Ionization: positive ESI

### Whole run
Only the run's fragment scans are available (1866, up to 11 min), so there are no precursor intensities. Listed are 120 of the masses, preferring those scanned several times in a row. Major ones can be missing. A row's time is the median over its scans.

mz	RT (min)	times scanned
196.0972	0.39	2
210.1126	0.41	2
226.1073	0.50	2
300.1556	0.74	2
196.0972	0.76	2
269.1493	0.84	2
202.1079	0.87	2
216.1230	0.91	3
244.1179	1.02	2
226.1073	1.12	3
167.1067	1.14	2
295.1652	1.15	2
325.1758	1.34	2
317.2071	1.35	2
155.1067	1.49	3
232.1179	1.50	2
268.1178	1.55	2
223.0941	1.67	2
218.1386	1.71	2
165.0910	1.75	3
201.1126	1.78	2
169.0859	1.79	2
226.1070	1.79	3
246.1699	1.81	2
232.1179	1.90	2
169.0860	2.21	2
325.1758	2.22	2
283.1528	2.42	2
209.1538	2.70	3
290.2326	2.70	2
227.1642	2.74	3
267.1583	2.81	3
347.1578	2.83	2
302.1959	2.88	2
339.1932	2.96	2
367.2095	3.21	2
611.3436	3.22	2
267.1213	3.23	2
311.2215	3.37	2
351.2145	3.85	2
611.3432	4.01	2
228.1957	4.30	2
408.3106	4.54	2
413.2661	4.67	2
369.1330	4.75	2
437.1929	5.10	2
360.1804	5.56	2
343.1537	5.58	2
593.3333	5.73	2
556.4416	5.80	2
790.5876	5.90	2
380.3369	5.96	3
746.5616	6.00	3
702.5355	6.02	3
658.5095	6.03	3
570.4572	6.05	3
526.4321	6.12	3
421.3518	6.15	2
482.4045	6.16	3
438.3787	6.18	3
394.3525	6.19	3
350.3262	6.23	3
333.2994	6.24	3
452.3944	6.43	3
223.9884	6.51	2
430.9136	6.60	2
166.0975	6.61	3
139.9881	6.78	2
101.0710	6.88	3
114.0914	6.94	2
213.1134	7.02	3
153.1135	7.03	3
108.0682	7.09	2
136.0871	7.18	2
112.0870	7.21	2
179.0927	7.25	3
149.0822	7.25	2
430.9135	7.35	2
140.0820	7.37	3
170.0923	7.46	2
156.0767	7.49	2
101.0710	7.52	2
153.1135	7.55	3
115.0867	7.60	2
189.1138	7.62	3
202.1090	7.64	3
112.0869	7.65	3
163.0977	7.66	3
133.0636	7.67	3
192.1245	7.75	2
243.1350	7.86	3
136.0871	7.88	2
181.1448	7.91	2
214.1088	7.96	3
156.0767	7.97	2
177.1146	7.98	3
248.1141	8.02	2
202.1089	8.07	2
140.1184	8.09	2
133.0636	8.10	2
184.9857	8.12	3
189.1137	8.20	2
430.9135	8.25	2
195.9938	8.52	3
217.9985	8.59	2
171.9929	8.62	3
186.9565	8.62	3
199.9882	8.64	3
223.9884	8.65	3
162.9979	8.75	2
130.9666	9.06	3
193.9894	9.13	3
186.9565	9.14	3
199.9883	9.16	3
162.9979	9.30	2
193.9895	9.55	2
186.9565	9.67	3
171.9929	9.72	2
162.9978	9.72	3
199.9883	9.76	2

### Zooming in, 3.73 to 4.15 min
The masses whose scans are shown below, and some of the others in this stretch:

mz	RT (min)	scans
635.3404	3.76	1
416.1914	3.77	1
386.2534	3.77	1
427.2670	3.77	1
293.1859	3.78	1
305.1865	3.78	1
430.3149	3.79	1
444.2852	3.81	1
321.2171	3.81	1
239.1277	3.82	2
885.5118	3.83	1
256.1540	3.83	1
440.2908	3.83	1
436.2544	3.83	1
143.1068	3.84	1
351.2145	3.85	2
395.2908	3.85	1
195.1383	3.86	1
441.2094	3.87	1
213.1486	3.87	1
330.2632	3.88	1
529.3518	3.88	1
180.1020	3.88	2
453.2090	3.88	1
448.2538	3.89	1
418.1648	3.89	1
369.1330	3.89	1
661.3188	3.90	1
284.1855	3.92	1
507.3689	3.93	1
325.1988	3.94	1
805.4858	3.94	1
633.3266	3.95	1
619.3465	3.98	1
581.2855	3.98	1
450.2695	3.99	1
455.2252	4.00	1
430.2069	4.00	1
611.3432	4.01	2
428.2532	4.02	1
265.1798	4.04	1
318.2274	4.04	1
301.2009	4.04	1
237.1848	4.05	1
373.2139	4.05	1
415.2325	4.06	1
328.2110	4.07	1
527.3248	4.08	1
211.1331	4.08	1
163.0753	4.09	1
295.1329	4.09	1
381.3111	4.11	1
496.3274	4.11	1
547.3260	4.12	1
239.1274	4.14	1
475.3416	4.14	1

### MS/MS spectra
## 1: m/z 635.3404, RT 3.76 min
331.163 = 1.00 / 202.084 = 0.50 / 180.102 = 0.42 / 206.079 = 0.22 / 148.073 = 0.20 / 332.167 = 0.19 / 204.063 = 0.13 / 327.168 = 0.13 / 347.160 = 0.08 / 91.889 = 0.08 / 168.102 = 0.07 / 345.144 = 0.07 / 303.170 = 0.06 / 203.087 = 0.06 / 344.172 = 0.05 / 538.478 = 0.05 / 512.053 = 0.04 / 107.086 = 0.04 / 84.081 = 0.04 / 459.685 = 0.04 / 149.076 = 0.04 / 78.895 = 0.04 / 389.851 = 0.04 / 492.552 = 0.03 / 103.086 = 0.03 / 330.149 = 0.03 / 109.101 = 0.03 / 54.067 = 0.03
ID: Tentative composition C33H48N4NaO7+. This scan alone may not settle the call.
Peaks:
347.160 C18H23N2O5+
345.144 C18H21N2O5+
331.163 C16H24N2NaO4+
327.168 C17H24N2NaO3+
303.170 C17H23N2O3+
206.079 C9H13NNaO3+
204.063 C9H11NNaO3+
202.084 C10H13NNaO2+
180.102 C10H14NO2+
168.102 C9H14NO2+
148.073 C7H11NNaO+
107.086 C8H11+
84.081 C5H10N+

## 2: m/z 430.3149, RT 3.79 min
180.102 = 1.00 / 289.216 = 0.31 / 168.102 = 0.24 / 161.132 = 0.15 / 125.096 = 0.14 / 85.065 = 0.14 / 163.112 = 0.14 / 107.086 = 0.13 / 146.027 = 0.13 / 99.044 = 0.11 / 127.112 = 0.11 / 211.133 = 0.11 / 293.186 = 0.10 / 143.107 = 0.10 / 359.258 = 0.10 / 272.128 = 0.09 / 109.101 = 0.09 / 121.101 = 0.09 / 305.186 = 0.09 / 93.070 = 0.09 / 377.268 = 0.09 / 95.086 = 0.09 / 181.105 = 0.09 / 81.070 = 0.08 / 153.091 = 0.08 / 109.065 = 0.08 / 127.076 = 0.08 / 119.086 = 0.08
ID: Tentative composition C23H44NO6+. This scan alone may not settle the call.
Peaks:
377.268 C23H37O4+ loss of 2 H2O + NH3
359.258 C23H35O3+
211.133 C12H19O3+
180.102 C10H14NO2+
168.102 C9H14NO2+
163.112 C11H15O+
161.132 C12H17+
153.091 C9H13O2+
143.107 C8H15O2+
127.112 C8H15O+
127.076 C7H11O2+
125.096 C8H13O+
121.101 C9H13+
119.086 C9H11+
109.101 C8H13+
109.065 C7H9O+
107.086 C8H11+
99.044 C5H7O2+
95.086 C7H11+
93.070 C7H9+
85.065 C5H9O+
81.070 C6H9+

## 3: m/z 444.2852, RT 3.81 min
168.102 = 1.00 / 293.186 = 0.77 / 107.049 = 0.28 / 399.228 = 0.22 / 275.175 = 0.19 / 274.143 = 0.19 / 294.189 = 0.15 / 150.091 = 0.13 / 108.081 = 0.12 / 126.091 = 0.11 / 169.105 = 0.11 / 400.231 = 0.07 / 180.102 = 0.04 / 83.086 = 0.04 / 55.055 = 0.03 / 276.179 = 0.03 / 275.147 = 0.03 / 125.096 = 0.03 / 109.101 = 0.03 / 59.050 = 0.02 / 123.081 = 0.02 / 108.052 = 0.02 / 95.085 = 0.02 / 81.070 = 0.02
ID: Tentative composition C25H38N3O4+.
Peaks:
399.228 C23H31N2O4+ loss of C2H7N
293.186 C16H25N2O3+
275.175 C16H23N2O2+
274.143 C16H20NO3+
180.102 C10H14NO2+
168.102 C9H14NO2+
150.091 C9H12NO+
126.091 C7H12NO+
108.081 C7H10N+
107.049 C7H7O+
83.086 C6H11+

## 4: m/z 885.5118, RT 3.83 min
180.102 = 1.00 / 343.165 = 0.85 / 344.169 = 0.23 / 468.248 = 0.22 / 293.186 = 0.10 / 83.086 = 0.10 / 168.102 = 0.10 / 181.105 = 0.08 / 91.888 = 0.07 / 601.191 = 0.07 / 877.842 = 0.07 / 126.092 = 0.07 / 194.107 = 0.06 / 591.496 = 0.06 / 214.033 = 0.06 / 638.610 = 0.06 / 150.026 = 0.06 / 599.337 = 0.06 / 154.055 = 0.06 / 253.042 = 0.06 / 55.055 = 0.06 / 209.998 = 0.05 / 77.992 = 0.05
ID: Small ions: 126.092 C7H12NO+, 83.086 C6H11+, 55.055 C4H7+.

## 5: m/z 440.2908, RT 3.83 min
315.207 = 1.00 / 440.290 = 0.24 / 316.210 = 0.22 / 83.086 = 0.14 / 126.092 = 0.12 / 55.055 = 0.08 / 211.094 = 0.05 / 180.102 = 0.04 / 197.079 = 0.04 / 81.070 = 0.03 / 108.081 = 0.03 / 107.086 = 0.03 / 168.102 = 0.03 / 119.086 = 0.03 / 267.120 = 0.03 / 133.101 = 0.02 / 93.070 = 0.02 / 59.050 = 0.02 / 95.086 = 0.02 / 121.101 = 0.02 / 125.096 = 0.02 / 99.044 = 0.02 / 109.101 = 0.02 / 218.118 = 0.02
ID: Small ions: 126.092 C7H12NO+, 83.086 C6H11+, 55.055 C4H7+. Formula candidates: C26H38N3O3+ 0.31.

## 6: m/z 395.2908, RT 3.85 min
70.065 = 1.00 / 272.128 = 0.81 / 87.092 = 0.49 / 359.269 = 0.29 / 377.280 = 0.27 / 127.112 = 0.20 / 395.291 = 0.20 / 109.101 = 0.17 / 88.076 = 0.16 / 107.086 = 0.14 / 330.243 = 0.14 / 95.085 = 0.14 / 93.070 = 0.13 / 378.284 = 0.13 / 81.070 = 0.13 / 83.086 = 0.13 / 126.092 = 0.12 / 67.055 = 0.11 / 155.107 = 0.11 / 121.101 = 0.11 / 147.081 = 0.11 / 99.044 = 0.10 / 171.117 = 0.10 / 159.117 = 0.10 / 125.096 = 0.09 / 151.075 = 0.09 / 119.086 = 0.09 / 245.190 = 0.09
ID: Ion C22H39N2O4+, likely [M+H]+ of C22H38N2O4; structure open. This scan alone may not settle the call.
Peaks:
395.291 precursor
377.280 C22H37N2O3+ loss of H2O
359.269 C22H35N2O2+ loss of 2 H2O
330.243 C21H32NO2+
245.190 C17H25O+
171.117 C13H15+
159.117 C12H15+
155.107 C9H15O2+
151.075 C9H11O2+
147.081 C10H11O+
127.112 C8H15O+
126.092 C7H12NO+
125.096 C8H13O+
121.101 C9H13+
119.086 C9H11+
109.101 C8H13+
107.086 C8H11+
99.044 C5H7O2+
95.085 C7H11+
93.070 C7H9+
88.076 C4H10NO+
87.092 C4H11N2+
83.086 C6H11+
81.070 C6H9+
70.065 C4H8N+
67.055 C5H7+

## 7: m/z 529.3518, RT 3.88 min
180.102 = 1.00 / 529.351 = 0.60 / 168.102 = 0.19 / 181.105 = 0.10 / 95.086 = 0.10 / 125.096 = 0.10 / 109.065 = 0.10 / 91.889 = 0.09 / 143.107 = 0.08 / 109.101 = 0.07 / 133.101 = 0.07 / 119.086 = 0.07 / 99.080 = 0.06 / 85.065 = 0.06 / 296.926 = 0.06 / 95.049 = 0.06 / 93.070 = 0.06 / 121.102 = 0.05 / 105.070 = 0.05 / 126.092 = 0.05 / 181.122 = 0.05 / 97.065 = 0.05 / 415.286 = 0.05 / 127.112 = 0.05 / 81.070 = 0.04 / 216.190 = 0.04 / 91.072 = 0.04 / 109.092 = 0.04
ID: Small ions: 143.107 C8H15O2+, 133.101 C10H13+, 126.092 C7H12NO+, 125.096 C8H13O+, 121.102 C9H13+, 119.086 C9H11+, 109.101 C8H13+, 109.065 C7H9O+, 105.070 C8H9+, 99.080 C6H11O+, 95.086 C7H11+, 95.049 C6H7O+, 93.070 C7H9+, 85.065 C5H9O+.

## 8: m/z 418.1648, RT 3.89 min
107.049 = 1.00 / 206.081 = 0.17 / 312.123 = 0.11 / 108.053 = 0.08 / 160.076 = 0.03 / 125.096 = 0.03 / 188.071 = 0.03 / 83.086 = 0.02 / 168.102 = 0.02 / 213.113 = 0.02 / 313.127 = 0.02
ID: Formula candidates: C25H24NO5+ 0.75. If C25H24NO5+: fragments: 312.123 C18H18NO4+, 206.081 C11H12NO3+, 107.049 C7H7O+.

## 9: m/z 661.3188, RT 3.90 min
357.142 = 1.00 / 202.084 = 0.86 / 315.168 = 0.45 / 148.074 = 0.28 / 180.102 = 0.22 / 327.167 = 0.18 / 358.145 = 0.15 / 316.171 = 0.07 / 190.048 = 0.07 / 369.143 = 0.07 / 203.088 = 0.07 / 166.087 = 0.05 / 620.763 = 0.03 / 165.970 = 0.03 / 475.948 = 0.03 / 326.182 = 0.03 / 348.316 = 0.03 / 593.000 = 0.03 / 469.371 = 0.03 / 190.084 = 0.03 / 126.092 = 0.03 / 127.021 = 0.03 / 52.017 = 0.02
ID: Ion C34H46N4NaO8+, likely [M+Na]+ of C34H46N4O8; structure open.
Peaks:
369.143 C18H22N2NaO5+
315.168 C16H24N2NaO3+
202.084 C10H13NNaO2+
190.048 C8H9NNaO3+
180.102 C10H14NO2+
166.087 C9H12NO2+
148.074 C7H11NNaO+

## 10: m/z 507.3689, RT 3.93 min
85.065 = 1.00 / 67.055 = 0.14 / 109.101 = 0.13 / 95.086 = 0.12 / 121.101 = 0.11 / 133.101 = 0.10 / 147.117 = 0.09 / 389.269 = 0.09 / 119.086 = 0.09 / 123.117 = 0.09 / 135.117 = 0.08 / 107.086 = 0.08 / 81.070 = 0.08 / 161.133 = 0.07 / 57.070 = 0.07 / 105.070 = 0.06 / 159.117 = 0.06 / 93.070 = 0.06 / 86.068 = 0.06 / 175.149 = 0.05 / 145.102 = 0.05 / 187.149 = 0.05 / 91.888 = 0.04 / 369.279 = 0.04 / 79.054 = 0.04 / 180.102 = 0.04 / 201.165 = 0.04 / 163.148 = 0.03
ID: Ion C30H51O6+, likely [M+H]+ of C30H50O6; structure open.
Peaks:
389.269 C24H37O4+
187.149 C14H19+
175.149 C13H19+
161.133 C12H17+
159.117 C12H15+
147.117 C11H15+
145.102 C11H13+
135.117 C10H15+
133.101 C10H13+
123.117 C9H15+
121.101 C9H13+
119.086 C9H11+
109.101 C8H13+
107.086 C8H11+
105.070 C8H9+
95.086 C7H11+
93.070 C7H9+
85.065 C5H9O+
81.070 C6H9+
67.055 C5H7+
57.070 C4H9+

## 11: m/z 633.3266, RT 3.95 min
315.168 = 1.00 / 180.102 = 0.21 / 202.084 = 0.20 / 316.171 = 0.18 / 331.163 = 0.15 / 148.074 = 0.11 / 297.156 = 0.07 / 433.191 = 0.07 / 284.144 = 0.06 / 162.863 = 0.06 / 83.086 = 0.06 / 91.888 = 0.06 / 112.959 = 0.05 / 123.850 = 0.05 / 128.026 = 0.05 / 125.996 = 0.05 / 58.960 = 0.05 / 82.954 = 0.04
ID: Ion C33H46N4NaO7+, likely [M+Na]+ of C33H46N4O7; structure open. This ion alone may not settle the call.
Peaks:
315.168 C16H24N2NaO3+
297.156 C13H21N4O4+
284.144 C21H18N+
202.084 C10H13NNaO2+
180.102 C10H14NO2+
148.074 C7H11NNaO+
83.086 C6H11+

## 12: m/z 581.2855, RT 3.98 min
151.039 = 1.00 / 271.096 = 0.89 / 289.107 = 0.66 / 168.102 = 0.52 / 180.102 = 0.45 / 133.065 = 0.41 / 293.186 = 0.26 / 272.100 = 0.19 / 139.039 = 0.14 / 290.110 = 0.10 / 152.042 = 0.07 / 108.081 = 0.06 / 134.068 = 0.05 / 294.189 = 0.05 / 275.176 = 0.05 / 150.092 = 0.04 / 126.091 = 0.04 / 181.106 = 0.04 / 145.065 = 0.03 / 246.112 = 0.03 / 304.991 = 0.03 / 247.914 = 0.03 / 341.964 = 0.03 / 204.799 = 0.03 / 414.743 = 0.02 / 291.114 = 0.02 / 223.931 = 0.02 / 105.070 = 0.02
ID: Small ions: 139.039 C7H7O3+, 108.081 C7H10N+. Formula candidates: C32H41N2O8+ 0.42.

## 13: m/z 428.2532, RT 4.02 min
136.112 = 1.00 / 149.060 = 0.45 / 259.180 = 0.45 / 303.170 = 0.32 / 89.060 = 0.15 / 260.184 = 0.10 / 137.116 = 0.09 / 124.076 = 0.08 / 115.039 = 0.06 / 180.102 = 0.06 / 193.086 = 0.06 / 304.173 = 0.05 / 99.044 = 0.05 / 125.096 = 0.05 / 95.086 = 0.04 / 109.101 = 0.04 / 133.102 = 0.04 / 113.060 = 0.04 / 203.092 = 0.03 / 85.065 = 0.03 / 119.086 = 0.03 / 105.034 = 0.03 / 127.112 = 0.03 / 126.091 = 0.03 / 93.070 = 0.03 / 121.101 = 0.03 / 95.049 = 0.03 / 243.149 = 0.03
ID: Small ions: 136.112 C9H14N+, 124.076 C7H10NO+, 115.039 C5H7O3+, 89.060 C4H9O2+.

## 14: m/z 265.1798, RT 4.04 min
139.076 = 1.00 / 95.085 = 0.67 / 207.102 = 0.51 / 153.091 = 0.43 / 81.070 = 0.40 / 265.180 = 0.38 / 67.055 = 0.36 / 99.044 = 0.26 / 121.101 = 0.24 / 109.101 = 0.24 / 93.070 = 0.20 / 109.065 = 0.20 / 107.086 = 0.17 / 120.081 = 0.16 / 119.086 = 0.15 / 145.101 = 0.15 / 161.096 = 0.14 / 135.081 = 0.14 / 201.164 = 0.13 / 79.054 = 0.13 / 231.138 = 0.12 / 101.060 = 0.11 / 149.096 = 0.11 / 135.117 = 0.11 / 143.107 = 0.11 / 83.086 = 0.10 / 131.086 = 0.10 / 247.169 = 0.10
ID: Level 4: C16H25O3+.
Peaks:
265.180 precursor
247.169 C16H23O2+ loss of H2O
231.138 C15H19O2+
207.102 C12H15O3+ loss of C4H10
201.164 C15H21+ loss of CH2O2 + H2O
161.096 C11H13O+
153.091 C9H13O2+
149.096 C10H13O+
145.101 C11H13+
143.107 C8H15O2+
139.076 C8H11O2+
135.117 C10H15+
135.081 C9H11O+
131.086 C10H11+
121.101 C9H13+
119.086 C9H11+
109.101 C8H13+
109.065 C7H9O+
107.086 C8H11+
101.060 C5H9O2+
99.044 C5H7O2+
95.085 C7H11+
93.070 C7H9+
83.086 C6H11+
81.070 C6H9+
79.054 C6H7+
67.055 C5H7+

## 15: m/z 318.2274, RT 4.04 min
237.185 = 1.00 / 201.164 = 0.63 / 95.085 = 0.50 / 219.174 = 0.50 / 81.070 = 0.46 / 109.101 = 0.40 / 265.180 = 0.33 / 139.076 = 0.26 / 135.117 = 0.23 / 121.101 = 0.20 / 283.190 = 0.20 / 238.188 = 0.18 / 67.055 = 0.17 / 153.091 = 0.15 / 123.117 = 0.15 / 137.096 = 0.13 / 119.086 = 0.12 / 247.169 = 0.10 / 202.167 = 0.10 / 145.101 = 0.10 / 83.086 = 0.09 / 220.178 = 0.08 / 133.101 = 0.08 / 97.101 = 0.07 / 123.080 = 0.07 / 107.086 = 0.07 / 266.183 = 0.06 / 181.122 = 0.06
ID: Ion C16H32NO5+, likely [M+NH4]+ of C16H28O5; structure open.
Peaks:
283.190 C16H27O4+ loss of H2O + NH3
265.180 C16H25O3+ loss of 2 H2O + NH3
247.169 C16H23O2+
237.185 C15H25O2+
219.174 C15H23O+
201.164 C15H21+
153.091 C9H13O2+
145.101 C11H13+
139.076 C8H11O2+
137.096 C9H13O+
135.117 C10H15+
133.101 C10H13+
123.117 C9H15+
123.080 C8H11O+
121.101 C9H13+
119.086 C9H11+
109.101 C8H13+
107.086 C8H11+
97.101 C7H13+
95.085 C7H11+
83.086 C6H11+
81.070 C6H9+
67.055 C5H7+

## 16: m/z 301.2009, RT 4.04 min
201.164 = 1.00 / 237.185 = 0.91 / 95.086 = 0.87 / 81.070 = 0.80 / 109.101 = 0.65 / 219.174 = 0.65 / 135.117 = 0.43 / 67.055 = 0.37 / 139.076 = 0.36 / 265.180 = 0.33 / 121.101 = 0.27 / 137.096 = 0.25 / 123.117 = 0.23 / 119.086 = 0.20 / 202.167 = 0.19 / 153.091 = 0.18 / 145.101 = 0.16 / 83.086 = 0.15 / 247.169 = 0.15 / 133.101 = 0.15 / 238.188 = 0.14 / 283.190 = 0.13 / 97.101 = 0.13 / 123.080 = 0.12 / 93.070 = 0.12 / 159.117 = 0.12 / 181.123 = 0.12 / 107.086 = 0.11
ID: Elutes with scan 15, and the two masses fit one molecule, C16H28O5, as [M+NH4]+ there and [M+H]+ here. The ion is then C16H29O5+.
Peaks:
283.190 C16H27O4+ loss of H2O
265.180 C16H25O3+ loss of 2 H2O
247.169 C16H23O2+ loss of 3 H2O
237.185 C15H25O2+ loss of CH2O2 + H2O
219.174 C15H23O+
201.164 C15H21+
181.123 C11H17O2+
159.117 C12H15+
145.101 C11H13+
137.096 C9H13O+
135.117 C10H15+
133.101 C10H13+
123.117 C9H15+
123.080 C8H11O+
121.101 C9H13+
119.086 C9H11+
109.101 C8H13+
107.086 C8H11+
97.101 C7H13+
95.086 C7H11+
93.070 C7H9+
83.086 C6H11+
81.070 C6H9+
67.055 C5H7+

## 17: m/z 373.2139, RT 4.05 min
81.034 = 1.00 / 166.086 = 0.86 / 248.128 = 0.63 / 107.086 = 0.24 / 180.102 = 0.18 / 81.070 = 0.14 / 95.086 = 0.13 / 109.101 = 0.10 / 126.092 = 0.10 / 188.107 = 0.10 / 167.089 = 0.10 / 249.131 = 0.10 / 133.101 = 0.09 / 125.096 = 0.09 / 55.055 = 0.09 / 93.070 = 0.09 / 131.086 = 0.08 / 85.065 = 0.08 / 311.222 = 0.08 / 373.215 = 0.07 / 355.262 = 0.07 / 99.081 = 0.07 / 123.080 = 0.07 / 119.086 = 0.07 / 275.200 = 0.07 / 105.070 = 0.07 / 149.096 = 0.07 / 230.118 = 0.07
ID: Tentative composition C21H29N2O4+.
Peaks:
373.215 precursor
248.128 C14H18NO3+
230.118 C14H16NO2+
188.107 C12H14NO+
180.102 C10H14NO2+
166.086 C9H12NO2+
149.096 C10H13O+
133.101 C10H13+
131.086 C10H11+
126.092 C7H12NO+
125.096 C8H13O+
123.080 C8H11O+
119.086 C9H11+
109.101 C8H13+
107.086 C8H11+
105.070 C8H9+
99.081 C6H11O+
95.086 C7H11+
93.070 C7H9+
85.065 C5H9O+
81.070 C6H9+
81.034 C5H5O+
55.055 C4H7+

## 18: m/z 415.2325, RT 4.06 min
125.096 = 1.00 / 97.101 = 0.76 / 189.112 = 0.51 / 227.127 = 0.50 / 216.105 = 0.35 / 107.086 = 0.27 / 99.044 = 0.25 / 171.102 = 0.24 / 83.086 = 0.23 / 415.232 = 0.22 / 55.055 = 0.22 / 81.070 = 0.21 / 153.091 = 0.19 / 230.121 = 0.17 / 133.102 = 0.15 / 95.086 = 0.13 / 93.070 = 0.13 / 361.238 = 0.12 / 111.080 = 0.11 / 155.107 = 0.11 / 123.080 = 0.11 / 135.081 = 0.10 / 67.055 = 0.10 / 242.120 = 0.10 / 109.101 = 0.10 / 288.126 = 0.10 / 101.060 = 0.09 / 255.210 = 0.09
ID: Composition C21H35O8+; not identified further.
Peaks:
415.232 precursor
255.210 C19H27+
227.127 C12H19O4+
189.112 C9H17O4+
171.102 C9H15O3+
155.107 C9H15O2+
153.091 C9H13O2+
135.081 C9H11O+
133.102 C10H13+
125.096 C8H13O+
123.080 C8H11O+
111.080 C7H11O+
109.101 C8H13+
107.086 C8H11+
101.060 C5H9O2+
99.044 C5H7O2+
97.101 C7H13+
95.086 C7H11+
93.070 C7H9+
83.086 C6H11+
81.070 C6H9+
67.055 C5H7+
55.055 C4H7+

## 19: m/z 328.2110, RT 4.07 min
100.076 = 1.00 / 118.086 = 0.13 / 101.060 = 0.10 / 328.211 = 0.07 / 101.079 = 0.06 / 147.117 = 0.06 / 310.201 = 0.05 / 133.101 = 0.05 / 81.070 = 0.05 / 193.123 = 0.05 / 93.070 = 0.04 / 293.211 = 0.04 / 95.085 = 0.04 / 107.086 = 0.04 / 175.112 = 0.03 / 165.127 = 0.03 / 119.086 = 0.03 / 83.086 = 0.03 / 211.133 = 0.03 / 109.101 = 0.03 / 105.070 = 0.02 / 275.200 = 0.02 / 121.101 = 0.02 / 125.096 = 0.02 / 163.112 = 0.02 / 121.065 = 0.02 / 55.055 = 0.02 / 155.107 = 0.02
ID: Composition C17H30NO5+; not identified further.
Peaks:
328.211 precursor
310.201 C17H28NO4+ loss of H2O
193.123 C12H17O2+
147.117 C11H15+
133.101 C10H13+
118.086 C5H12NO2+
101.060 C5H9O2+
100.076 C5H10NO+
95.085 C7H11+
93.070 C7H9+
81.070 C6H9+

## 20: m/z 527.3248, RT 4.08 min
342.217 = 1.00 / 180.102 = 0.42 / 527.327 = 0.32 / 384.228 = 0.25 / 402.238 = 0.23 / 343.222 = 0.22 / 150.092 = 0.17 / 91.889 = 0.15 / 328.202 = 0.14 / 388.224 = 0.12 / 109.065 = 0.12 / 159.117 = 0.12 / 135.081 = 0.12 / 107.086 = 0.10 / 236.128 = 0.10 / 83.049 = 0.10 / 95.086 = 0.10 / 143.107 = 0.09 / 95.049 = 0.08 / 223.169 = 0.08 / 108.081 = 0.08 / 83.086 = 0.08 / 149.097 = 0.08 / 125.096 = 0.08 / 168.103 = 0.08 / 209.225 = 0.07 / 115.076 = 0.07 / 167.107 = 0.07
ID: Small ions: 167.107 C10H15O2+, 159.117 C12H15+, 150.092 C9H12NO+, 149.097 C10H13O+, 143.107 C8H15O2+, 135.081 C9H11O+, 125.096 C8H13O+, 115.076 C6H11O2+, 109.065 C7H9O+, 108.081 C7H10N+, 107.086 C8H11+, 95.086 C7H11+, 95.049 C6H7O+, 83.086 C6H11+, 83.049 C5H7O+.

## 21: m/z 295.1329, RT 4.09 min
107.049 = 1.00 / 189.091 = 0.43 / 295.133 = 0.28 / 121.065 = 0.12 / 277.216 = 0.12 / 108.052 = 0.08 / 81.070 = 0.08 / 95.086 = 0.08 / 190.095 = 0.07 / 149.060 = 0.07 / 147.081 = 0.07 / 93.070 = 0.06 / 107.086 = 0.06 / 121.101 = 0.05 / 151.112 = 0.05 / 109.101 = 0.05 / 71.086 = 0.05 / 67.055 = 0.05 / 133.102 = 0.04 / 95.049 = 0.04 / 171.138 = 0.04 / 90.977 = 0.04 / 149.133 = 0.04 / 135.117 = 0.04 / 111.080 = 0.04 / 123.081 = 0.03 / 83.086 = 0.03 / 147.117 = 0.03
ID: Composition C19H19O3+; not identified further.
Peaks:
295.133 precursor
189.091 C12H13O2+
149.060 C9H9O2+
147.081 C10H11O+
133.102 C10H13+
121.101 C9H13+
121.065 C8H9O+
109.101 C8H13+
107.086 C8H11+
107.049 C7H7O+
95.086 C7H11+
95.049 C6H7O+
93.070 C7H9+
81.070 C6H9+
71.086 C5H11+
67.055 C5H7+

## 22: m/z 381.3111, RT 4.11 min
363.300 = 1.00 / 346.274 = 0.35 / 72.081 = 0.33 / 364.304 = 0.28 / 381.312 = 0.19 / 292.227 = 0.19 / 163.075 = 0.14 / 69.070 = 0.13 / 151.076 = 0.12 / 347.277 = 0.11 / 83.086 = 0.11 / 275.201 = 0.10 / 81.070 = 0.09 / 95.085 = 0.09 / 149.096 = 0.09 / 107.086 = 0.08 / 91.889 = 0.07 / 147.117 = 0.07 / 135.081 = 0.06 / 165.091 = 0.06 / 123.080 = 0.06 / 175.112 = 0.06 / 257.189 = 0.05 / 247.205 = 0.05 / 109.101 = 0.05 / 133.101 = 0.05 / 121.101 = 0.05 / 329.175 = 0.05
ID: Ion C22H41N2O3+, likely [M+H]+ of C22H40N2O3; structure open.
Peaks:
381.312 precursor
363.300 C22H39N2O2+ loss of H2O
346.274 C22H36NO2+ loss of H2O + NH3
292.227 C18H30NO2+ loss of C4H11NO
247.205 C17H27O+
175.112 C12H15O+
165.091 C10H13O2+
163.075 C10H11O2+
151.076 C9H11O2+
149.096 C10H13O+
147.117 C11H15+
135.081 C9H11O+
133.101 C10H13+
123.080 C8H11O+
121.101 C9H13+
109.101 C8H13+
107.086 C8H11+
95.085 C7H11+
83.086 C6H11+
81.070 C6H9+
72.081 C4H10N+
69.070 C5H9+

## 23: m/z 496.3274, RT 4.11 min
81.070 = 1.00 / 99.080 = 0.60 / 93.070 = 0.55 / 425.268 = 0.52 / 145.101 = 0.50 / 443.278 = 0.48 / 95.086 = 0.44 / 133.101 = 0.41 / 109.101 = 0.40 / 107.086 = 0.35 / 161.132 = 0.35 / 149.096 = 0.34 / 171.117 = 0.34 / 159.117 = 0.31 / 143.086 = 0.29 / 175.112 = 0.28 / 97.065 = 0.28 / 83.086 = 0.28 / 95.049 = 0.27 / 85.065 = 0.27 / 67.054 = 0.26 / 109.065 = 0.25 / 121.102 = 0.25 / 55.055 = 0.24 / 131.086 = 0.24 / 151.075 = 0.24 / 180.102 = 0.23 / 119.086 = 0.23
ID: Composition C27H46NO7+; not identified further.
Peaks:
443.278 C27H39O5+ loss of 2 H2O + NH3
425.268 C27H37O4+
180.102 C10H14NO2+
175.112 C12H15O+
171.117 C13H15+
161.132 C12H17+
159.117 C12H15+
151.075 C9H11O2+
149.096 C10H13O+
145.101 C11H13+
143.086 C11H11+
133.101 C10H13+
131.086 C10H11+
121.102 C9H13+
119.086 C9H11+
109.101 C8H13+
109.065 C7H9O+
107.086 C8H11+
99.080 C6H11O+
97.065 C6H9O+
95.086 C7H11+
95.049 C6H7O+
93.070 C7H9+
85.065 C5H9O+
83.086 C6H11+
81.070 C6H9+
67.054 C5H7+
55.055 C4H7+

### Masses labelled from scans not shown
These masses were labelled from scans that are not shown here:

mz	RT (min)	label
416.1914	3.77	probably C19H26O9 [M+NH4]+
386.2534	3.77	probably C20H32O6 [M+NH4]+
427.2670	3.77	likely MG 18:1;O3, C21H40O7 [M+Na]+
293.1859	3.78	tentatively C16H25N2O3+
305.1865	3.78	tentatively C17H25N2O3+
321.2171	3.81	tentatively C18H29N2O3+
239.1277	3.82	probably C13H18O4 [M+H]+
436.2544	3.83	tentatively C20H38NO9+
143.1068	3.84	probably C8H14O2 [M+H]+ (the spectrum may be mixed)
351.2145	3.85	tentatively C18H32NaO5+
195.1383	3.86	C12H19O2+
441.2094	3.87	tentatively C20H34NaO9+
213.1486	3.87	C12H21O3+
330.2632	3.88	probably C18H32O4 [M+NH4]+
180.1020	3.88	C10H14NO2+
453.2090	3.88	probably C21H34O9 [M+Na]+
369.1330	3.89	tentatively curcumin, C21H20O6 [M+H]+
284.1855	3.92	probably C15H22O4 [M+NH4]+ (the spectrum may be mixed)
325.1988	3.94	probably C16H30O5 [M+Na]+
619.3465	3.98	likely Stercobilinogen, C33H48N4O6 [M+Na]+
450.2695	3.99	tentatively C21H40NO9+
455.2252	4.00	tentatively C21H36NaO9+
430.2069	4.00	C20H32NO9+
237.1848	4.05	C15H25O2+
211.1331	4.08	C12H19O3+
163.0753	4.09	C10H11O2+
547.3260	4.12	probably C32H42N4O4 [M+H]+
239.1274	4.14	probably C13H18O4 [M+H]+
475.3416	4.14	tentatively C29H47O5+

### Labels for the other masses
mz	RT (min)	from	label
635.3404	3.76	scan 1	tentatively C33H48N4NaO7+
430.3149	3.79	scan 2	tentatively C23H44NO6+
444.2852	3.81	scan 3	tentatively C25H38N3O4+
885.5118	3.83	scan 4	no label
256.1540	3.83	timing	probably [M+NH4]+ of the molecule that gives 239.1277 (C13H18O4)
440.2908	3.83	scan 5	no label
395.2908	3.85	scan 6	probably C22H38N2O4 [M+H]+
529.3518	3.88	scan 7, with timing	probably [M+Na]+ of the molecule that gives 507.3689 (C30H50O6)
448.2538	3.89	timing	probably [M+NH4]+ of the molecule that gives 453.2090 (C21H34O9)
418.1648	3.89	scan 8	no label
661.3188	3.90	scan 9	probably C34H46N4O8 [M+Na]+
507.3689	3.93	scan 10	probably C30H50O6 [M+H]+
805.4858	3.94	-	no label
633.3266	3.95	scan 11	probably C33H46N4O7 [M+Na]+
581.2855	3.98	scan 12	no label
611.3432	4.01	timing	probably [M+H]+ of the molecule that gives 633.3266 (C33H46N4O7)
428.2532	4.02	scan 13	no label
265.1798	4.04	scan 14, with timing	probably [M+H-2H2O]+ of the molecule that gives 301.2009 (C16H28O5)
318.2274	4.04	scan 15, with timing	probably [M+NH4]+ of the molecule that gives 301.2009 (C16H28O5)
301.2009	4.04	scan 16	probably C16H28O5 [M+H]+
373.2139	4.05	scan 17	tentatively C21H29N2O4+
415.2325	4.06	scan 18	C21H35O8+
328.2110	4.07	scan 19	C17H30NO5+
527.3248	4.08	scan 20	no label
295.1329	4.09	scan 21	C19H19O3+
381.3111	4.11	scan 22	probably C22H40N2O3 [M+H]+
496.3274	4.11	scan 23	C27H46NO7+

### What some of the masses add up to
- At 3.82 min, 2 masses probably come from one molecule, C13H18O4: 239.1277 [M+H]+ and 256.1540 [M+NH4]+.
- At 3.88 min, 2 masses probably come from one molecule, C21H34O9: 453.2090 [M+Na]+ and 448.2538 [M+NH4]+.
- At 3.93 min, 2 masses probably come from one molecule, C30H50O6: 507.3689 [M+H]+ and 529.3518 [M+Na]+.
- At 3.95 min, 2 masses probably come from one molecule, C33H46N4O7: 633.3266 [M+Na]+ and 611.3432 [M+H]+.
- At 4.04 min, 3 masses probably come from one molecule, C16H28O5: 301.2009 [M+H]+, 318.2274 [M+NH4]+ and 265.1798 [M+H-2H2O]+.